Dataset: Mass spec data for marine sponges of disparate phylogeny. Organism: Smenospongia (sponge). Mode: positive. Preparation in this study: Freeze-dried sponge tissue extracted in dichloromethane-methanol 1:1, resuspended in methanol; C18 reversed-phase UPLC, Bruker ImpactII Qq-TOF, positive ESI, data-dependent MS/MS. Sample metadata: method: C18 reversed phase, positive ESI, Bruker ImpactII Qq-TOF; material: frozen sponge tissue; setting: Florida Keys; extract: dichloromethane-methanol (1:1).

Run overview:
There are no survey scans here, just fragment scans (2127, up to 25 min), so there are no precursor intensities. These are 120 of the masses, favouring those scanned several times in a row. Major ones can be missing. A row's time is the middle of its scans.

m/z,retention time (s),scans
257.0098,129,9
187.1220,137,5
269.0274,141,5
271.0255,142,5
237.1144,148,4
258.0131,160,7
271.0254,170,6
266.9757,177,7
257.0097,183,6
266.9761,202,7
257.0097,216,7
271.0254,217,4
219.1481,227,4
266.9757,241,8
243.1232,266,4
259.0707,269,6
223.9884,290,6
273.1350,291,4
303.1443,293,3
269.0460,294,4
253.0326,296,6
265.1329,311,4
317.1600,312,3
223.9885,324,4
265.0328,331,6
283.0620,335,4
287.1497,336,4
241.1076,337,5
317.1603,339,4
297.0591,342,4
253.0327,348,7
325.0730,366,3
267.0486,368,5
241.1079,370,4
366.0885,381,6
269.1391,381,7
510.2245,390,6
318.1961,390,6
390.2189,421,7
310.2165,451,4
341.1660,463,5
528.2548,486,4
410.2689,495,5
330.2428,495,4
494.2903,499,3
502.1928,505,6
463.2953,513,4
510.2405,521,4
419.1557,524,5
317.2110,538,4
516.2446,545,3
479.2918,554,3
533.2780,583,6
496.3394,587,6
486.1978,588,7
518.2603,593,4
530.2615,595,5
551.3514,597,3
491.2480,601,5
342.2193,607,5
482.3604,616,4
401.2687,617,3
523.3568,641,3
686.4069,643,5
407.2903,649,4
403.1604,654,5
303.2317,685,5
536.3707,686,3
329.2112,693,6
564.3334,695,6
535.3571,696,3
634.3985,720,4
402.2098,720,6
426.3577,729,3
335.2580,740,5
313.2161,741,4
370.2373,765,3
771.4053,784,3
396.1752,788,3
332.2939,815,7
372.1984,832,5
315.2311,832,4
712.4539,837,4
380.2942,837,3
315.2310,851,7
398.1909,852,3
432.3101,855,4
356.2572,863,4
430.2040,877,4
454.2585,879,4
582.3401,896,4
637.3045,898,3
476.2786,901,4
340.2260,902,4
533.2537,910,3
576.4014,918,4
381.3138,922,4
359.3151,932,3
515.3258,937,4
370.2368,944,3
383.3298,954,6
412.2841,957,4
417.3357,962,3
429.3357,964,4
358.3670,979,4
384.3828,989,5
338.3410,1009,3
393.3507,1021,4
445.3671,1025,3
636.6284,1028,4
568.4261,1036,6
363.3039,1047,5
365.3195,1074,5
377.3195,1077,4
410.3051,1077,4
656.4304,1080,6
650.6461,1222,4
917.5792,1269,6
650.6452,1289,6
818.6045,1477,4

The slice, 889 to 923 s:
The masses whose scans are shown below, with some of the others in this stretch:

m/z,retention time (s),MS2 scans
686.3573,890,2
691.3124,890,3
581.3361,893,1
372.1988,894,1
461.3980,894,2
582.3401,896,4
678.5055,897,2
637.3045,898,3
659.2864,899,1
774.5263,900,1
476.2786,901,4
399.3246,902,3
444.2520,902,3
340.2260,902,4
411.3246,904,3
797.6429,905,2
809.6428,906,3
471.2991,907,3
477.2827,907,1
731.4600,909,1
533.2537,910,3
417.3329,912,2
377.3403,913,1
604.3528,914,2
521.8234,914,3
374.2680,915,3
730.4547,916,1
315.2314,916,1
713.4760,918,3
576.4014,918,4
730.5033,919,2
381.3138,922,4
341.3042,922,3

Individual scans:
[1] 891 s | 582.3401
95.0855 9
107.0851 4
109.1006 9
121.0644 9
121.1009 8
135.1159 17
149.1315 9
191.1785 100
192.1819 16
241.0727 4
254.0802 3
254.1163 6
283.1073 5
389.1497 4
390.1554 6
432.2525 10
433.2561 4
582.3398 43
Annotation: Fragments with one fitting formula: 121.1009 C9H13+, 109.1006 C8H13+, 95.0855 C7H11+.

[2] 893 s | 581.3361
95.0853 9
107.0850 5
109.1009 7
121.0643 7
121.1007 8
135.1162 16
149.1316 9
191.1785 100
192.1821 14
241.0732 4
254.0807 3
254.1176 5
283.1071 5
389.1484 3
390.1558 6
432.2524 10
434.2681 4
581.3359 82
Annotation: Fragments with one fitting formula: 121.1007 C9H13+, 109.1009 C8H13+, 95.0853 C7H11+.

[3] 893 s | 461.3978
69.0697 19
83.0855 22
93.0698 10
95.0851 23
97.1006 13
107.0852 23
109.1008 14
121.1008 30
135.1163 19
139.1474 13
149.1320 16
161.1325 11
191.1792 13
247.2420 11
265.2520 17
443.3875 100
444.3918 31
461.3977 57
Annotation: C30H53O3+; most likely C30H52O3 as [M+H]+. No structure assigned. Confidence 0.85.
Assigned peaks: 69.0697 C5H9+; 83.0855 C6H11+; 93.0698 C7H9+; 95.0851 C7H11+; 97.1006 C7H13+; 107.0852 C8H11+; 109.1008 C8H13+; 121.1008 C9H13+; 135.1163 C10H15+; 139.1474 C10H19+; 149.1320 C11H17+; 161.1325 C12H17+; 247.2420 C18H31+; 265.2520 C18H33O+; 443.3875 C30H51O2+ (loss of H2O); 461.3977 precursor

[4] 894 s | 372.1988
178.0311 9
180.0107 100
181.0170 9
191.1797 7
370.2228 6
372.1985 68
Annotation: Tentative formulas, best first: C22H30NO2S+, score 0.61. The first would be C22H29NO2S as [M+H]+. Under C22H30NO2S+: assigned product ions: 180.0107 C8H6NO2S+, 178.0311 C9H8NOS+.

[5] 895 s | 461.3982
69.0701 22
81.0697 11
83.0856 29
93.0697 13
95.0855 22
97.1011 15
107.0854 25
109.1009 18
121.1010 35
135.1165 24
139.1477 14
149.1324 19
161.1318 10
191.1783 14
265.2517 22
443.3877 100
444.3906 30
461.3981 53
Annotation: C30H53O3+; most likely C30H52O3 as [M+H]+. No structure assigned. Confidence 0.84.
Assigned peaks: 69.0701 C5H9+; 81.0697 C6H9+; 83.0856 C6H11+; 93.0697 C7H9+; 95.0855 C7H11+; 97.1011 C7H13+; 107.0854 C8H11+; 109.1009 C8H13+; 121.1010 C9H13+; 135.1165 C10H15+; 139.1477 C10H19+; 149.1324 C11H17+; 161.1318 C12H17+; 265.2517 C18H33O+; 443.3877 C30H51O2+ (loss of H2O); 461.3981 precursor

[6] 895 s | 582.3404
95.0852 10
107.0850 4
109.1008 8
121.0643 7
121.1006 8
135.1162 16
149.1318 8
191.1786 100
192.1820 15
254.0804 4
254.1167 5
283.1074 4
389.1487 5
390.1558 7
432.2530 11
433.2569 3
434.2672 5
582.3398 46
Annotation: Fragments with one fitting formula: 135.1162 C10H15+, 121.1006 C9H13+, 109.1008 C8H13+, 95.0852 C7H11+.

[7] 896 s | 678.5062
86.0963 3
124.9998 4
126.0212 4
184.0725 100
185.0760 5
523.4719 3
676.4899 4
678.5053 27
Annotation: phosphatidylcholine; PC 28:0; C36H72NO8P; [M+H]+.
Assigned peaks: 184.0725 C5H15NO4P+; 678.5053 precursor

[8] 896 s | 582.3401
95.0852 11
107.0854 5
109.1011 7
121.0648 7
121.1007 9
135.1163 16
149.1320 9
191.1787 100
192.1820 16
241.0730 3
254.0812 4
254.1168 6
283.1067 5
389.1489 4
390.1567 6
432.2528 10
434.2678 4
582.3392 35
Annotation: Tentative formulas, best first: C34H48NO7+, score 0.20. Fragments with one fitting formula: 149.1320 C11H17+, 135.1163 C10H15+, 121.1007 C9H13+, 109.1011 C8H13+, 95.0852 C7H11+.

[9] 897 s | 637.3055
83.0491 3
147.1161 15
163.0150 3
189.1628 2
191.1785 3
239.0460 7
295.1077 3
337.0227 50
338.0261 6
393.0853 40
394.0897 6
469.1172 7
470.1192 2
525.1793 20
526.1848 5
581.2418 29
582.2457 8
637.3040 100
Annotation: Tentative composition C33H51O8P2+. Confidence 0.58.
Candidates for C33H50O8P2 [M+H]+, with the chance of each: CC(C)(C)c1ccc(OP2(=O)OCC3(CO2)COP(=O)(Oc2ccc(C(C)(C)C)cc2C(C)(C)C)OC3)c(C(C)(C)C)c1: 47%; none of these: 53%
Assigned peaks: 83.0491 C5H7O+; 147.1161 C11H15+; 163.0150 C5H8O4P+; 337.0227 C11H15O8P2+; 393.0853 C15H23O8P2+; 469.1172 C21H27O8P2+; 525.1793 C25H35O8P2+; 581.2418 C29H43O8P2+ (loss of C4H8); 637.3040 precursor

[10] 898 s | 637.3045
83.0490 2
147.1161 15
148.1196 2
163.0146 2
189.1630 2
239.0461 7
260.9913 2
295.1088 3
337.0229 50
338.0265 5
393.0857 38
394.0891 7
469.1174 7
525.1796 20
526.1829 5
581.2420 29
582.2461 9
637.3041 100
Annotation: Tentative composition C33H51O8P2+. Confidence 0.58.
Candidates for C33H50O8P2 [M+H]+, with the chance of each: CC(C)(C)c1ccc(OP2(=O)OCC3(CO2)COP(=O)(Oc2ccc(C(C)(C)C)cc2C(C)(C)C)OC3)c(C(C)(C)C)c1: 47%; none of these: 53%
Assigned peaks: 83.0490 C5H7O+; 147.1161 C11H15+; 163.0146 C5H8O4P+; 189.1630 C14H21+; 239.0461 C11H12O4P+; 337.0229 C11H15O8P2+; 393.0857 C15H23O8P2+; 469.1174 C21H27O8P2+; 525.1796 C25H35O8P2+; 581.2420 C29H43O8P2+ (loss of C4H8); 637.3041 precursor

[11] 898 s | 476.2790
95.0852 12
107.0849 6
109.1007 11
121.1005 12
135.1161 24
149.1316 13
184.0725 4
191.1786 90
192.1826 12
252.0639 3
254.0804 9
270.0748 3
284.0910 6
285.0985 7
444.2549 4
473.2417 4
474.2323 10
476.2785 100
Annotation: Tentative formulas, best first: C30H38NO4+, score 0.60. The first would be C30H37NO4 as [M+H]+. Under C30H38NO4+: fragments: 444.2549 C29H34NO3+, 284.0910 C16H14NO4+, 254.0804 C15H12NO3+, 149.1316 C11H17+, 135.1161 C10H15+, 121.1005 C9H13+, 109.1007 C8H13+, 107.0849 C8H11+, 95.0852 C7H11+.

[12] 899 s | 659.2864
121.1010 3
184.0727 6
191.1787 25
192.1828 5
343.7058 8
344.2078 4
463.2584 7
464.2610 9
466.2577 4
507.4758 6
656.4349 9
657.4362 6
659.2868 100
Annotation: C33H50NaO8P2+; most likely C33H50O8P2 as [M+Na]+. No structure assigned. Another ion of the same compound would help confirm this. Confidence 0.73.
Assigned peaks: 121.1010 C9H13+; 659.2868 precursor

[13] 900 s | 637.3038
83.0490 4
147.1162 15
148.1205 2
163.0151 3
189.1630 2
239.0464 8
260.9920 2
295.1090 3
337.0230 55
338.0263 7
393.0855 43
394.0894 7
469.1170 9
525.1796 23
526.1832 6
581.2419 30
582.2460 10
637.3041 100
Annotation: Elutes with scan 12, and the two masses fit one molecule, C33H50O8P2, as [M+Na]+ there and [M+H]+ here. So this ion is probably C33H51O8P2+.
Candidates for C33H50O8P2 [M+H]+, with the chance of each: CC(C)(C)c1ccc(OP2(=O)OCC3(CO2)COP(=O)(Oc2ccc(C(C)(C)C)cc2C(C)(C)C)OC3)c(C(C)(C)C)c1: 47%; none of these: 53%
Assigned peaks: 83.0490 C5H7O+; 147.1162 C11H15+; 163.0151 C5H8O4P+; 239.0464 C11H12O4P+; 337.0230 C11H15O8P2+; 393.0855 C15H23O8P2+; 469.1170 C21H27O8P2+; 525.1796 C25H35O8P2+; 581.2419 C29H43O8P2+ (loss of C4H8); 637.3041 precursor

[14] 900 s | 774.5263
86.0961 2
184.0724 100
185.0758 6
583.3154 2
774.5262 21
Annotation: Tentatively the lipid PS 35:2 (C41H76NO10P, [M+H]+). Confidence 0.59.
Assigned peaks: 184.0724 C5H15NO4P+; 774.5262 precursor

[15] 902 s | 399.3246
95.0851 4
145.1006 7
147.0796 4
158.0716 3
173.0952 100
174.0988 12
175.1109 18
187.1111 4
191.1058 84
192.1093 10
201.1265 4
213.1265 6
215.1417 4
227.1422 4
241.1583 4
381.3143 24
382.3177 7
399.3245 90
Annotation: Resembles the [M+H-H2O]+ spectrum of Ergosterol peroxide (CC(C)C(C)C=CC(C)C1CCC2C1(C)CCC1C23C=CC2(CC(O)CCC12C)OO3, m/z 411.3258); the precursor differs by -C. 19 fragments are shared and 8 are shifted. Ion formula C27H43O2+. Treat the relationship as a lead only.
Assigned peaks: 95.0851 C7H11+; 145.1006 C11H13+; 147.0796 C10H11O+; 173.0952 C12H13O+; 175.1109 C12H15O+; 187.1111 C13H15O+; 191.1058 C12H15O2+; 201.1265 C14H17O+; 213.1265 C15H17O+; 215.1417 C15H19O+; 227.1422 C16H19O+; 241.1583 C17H21O+; 381.3143 C27H41O+ (loss of H2O); 399.3245 precursor

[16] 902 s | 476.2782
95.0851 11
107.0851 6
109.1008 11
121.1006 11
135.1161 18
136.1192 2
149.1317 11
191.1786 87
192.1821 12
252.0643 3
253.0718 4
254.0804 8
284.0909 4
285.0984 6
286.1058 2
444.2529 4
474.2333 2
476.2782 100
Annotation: Fragments with one fitting formula: 121.1006 C9H13+, 109.1008 C8H13+, 107.0851 C8H11+, 95.0851 C7H11+.

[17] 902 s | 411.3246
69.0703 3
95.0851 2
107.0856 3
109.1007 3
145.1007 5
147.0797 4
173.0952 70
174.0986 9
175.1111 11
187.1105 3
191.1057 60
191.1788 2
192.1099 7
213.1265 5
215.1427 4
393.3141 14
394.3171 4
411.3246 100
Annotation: Ion formula C28H43O2+; adduct and structure open. Confidence 1.00. Class: Steroids and steroid derivatives.
Assigned peaks: 109.1007 C8H13+; 145.1007 C11H13+; 147.0797 C10H11O+; 173.0952 C12H13O+; 175.1111 C12H15O+; 191.1057 C12H15O2+; 213.1265 C15H17O+; 215.1427 C15H19O+; 393.3141 C28H41O+ (loss of H2O); 411.3246 precursor

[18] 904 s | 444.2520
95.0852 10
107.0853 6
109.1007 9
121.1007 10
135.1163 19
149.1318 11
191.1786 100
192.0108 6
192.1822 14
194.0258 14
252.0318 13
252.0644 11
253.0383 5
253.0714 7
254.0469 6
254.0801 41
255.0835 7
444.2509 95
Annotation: Tentative formulas, best first: C21H38N3O5S+, score 0.09. Fragments with one fitting formula: 135.1163 C10H15+, 121.1007 C9H13+, 109.1007 C8H13+, 107.0853 C8H11+, 95.0852 C7H11+.

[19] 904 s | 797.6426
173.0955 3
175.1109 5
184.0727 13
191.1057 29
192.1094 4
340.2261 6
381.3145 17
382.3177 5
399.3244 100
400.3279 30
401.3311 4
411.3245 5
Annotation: Tentative composition C54H85O4+. Confidence 0.86. Class: Steroids and steroid derivatives. Another ion of the same compound would help confirm this.
Assigned peaks: 175.1109 C12H15O+; 191.1057 C12H15O2+; 381.3145 C27H41O+; 399.3244 C27H43O2+; 411.3245 C28H43O2+

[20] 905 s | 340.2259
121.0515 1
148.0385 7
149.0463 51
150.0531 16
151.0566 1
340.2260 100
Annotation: Likely siloxane background ion. Confidence 0.95.

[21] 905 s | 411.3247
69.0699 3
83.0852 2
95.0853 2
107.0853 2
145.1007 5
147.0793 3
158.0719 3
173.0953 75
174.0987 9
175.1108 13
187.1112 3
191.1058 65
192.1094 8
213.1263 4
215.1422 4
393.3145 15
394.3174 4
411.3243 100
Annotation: Ion formula C28H43O2+; adduct and structure open. Confidence 1.00. Class: Steroids and steroid derivatives.
Assigned peaks: 145.1007 C11H13+; 147.0793 C10H11O+; 173.0953 C12H13O+; 175.1108 C12H15O+; 191.1058 C12H15O2+; 213.1263 C15H17O+; 215.1422 C15H19O+; 393.3145 C28H41O+ (loss of H2O); 411.3243 precursor

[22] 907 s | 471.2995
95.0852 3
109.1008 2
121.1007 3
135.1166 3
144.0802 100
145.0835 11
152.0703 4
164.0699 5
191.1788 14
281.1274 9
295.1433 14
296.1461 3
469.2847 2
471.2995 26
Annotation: Tentatively CC1=CCCC2C1(C)CCC(C)C2(C)CC1=CC(=O)C(NCCc2c[nH]c3ccccc23)=CC1=O or a related isomer (C31H38N2O2, [M+H]+). Confidence 0.50. Class: Prenol lipids.
Candidates for C31H38N2O2 [M+H]+, with the chance of each: CC1=CCCC2C1(C)CCC(C)C2(C)CC1=CC(=O)C(NCCc2c[nH]c3ccccc23)=CC1=O: 20%; CC1=CCCC2C1(C)CCC(C)C2(C)CC1=CC(=O)C=C(NCCc2c[nH]c3ccccc23)C1=O: 17%; none of these: 63%
Assigned peaks: 144.0802 C10H10N+; 164.0699 C9H10NO2+; 281.1274 C17H17N2O2+; 295.1433 C18H19N2O2+; 471.2995 precursor

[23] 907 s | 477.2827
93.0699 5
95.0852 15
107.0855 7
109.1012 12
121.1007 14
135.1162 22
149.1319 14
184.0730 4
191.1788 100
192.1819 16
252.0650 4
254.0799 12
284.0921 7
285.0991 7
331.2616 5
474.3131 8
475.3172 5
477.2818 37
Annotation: Tentative composition C27H41O7+. Confidence 0.61.
Assigned peaks: 93.0699 C7H9+; 95.0852 C7H11+; 107.0855 C8H11+; 109.1012 C8H13+; 121.1007 C9H13+; 135.1162 C10H15+; 149.1319 C11H17+; 254.0799 C12H14O6+•; 331.2616 C22H35O2+; 477.2818 precursor

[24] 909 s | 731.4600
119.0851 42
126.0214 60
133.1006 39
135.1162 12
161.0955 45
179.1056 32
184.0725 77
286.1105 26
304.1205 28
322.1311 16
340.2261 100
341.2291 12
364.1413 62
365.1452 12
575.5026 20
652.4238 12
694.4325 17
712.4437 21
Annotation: Tentative formulas, best first: C37H68N2O10P+, score 0.10. Fragments with one fitting formula: 135.1162 C10H15+, 133.1006 C10H13+, 119.0851 C9H11+.

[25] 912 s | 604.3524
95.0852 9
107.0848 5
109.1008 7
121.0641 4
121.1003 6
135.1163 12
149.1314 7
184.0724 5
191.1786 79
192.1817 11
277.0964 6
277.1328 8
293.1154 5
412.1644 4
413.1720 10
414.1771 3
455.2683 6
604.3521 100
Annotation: Fragments with one fitting formula: 135.1163 C10H15+, 109.1008 C8H13+, 95.0852 C7H11+.

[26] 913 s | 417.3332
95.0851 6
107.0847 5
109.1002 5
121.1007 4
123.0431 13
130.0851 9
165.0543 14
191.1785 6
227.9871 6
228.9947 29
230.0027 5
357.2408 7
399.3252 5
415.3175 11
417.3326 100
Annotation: Fragments with one fitting formula: 121.1007 C9H13+, 95.0851 C7H11+.

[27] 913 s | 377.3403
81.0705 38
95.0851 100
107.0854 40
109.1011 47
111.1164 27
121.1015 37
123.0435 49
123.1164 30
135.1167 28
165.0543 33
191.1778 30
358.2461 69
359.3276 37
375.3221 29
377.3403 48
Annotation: Tentative composition C25H45O2+. Confidence 0.70.
Candidates for C25H44O2 [M+H]+, with the chance of each: COC(C)(C=CC=C(C)CCC=C(C)CCCC(C)CCC=C(C)C)OC: 13%; 3,7,11,15,19-pentamethylicosa-2,6,14,18-tetraene-1,10-diol, CC(C)=CCCC(C)=CCCC(C)C(O)CCC(C)=CCCC(C)=CCO: 7%; scalarane-17alpha-19-diol, CC1(C)CCCC2(C)C1CCC1(C)C2CCC2(C)C(CO)C(C)(O)CCC21: 3%; none of these: 77%
Assigned peaks: 81.0705 C6H9+; 95.0851 C7H11+; 107.0854 C8H11+; 109.1011 C8H13+; 111.1164 C8H15+; 121.1015 C9H13+; 123.0435 C7H7O2+; 123.1164 C9H15+; 135.1167 C10H15+; 377.3403 precursor

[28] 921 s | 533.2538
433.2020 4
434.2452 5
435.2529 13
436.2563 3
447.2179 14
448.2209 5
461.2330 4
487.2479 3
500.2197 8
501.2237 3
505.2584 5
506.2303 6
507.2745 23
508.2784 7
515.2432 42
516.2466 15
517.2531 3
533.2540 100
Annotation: Tentative composition C33H33N4O3+. A better scan would help confirm this. Confidence 0.70.
Assigned peaks: 433.2020 C28H25N4O+; 434.2452 C31H32NO+ (loss of C2HN3O2); 435.2529 C29H31N4+ (loss of C4H2O3); 447.2179 C29H27N4O+ (loss of C4H6O2); 461.2330 C30H29N4O+ (loss of C3H4O2); 487.2479 C32H31N4O+ (loss of CH2O2); 500.2197 C32H28N4O2+•; 505.2584 C32H33N4O2+ (loss of CO); 506.2303 C31H30N4O3+•; 515.2432 C33H31N4O2+ (loss of H2O); 533.2540 precursor

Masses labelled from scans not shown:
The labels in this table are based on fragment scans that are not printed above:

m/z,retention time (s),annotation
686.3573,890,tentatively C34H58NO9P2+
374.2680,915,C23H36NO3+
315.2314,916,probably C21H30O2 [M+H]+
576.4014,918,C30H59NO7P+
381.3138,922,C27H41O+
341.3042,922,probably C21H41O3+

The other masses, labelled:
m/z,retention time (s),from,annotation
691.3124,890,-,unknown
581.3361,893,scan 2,unknown
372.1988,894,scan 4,unknown
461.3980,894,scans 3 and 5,probably C30H52O3 [M+H]+
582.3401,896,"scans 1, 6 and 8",unknown
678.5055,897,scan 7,"PC 28:0, C36H72NO8P [M+H]+"
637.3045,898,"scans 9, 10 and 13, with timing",probably [M+H]+ of the molecule that gives 659.2864 (C33H50O8P2)
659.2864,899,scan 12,probably C33H50O8P2 [M+Na]+
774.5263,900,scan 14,"tentatively PS 35:2, C41H76NO10P [M+H]+"
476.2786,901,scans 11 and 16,unknown
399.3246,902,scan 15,C27H43O2+
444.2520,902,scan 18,unknown
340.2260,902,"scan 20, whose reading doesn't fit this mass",unknown
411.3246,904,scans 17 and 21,C28H43O2+
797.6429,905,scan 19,tentatively C54H85O4+
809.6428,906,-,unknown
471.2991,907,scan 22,"tentatively CC1=CCCC2C1(C)CCC(C)C2(C)CC1=CC(=O)C(NCCc2c[nH]c3ccccc23)=CC1=O or an isomer, C31H38N2O2 [M+H]+"
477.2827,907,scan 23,tentatively C27H41O7+
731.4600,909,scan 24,unknown
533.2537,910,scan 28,tentatively C33H33N4O3+
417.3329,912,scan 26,unknown
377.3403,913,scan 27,tentatively C25H45O2+
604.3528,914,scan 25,unknown
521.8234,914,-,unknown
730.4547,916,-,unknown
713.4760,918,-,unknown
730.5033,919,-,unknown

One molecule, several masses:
- At 899 s, 2 masses probably come from one molecule, C33H50O8P2: 659.2864 [M+Na]+ and 637.3045 [M+H]+.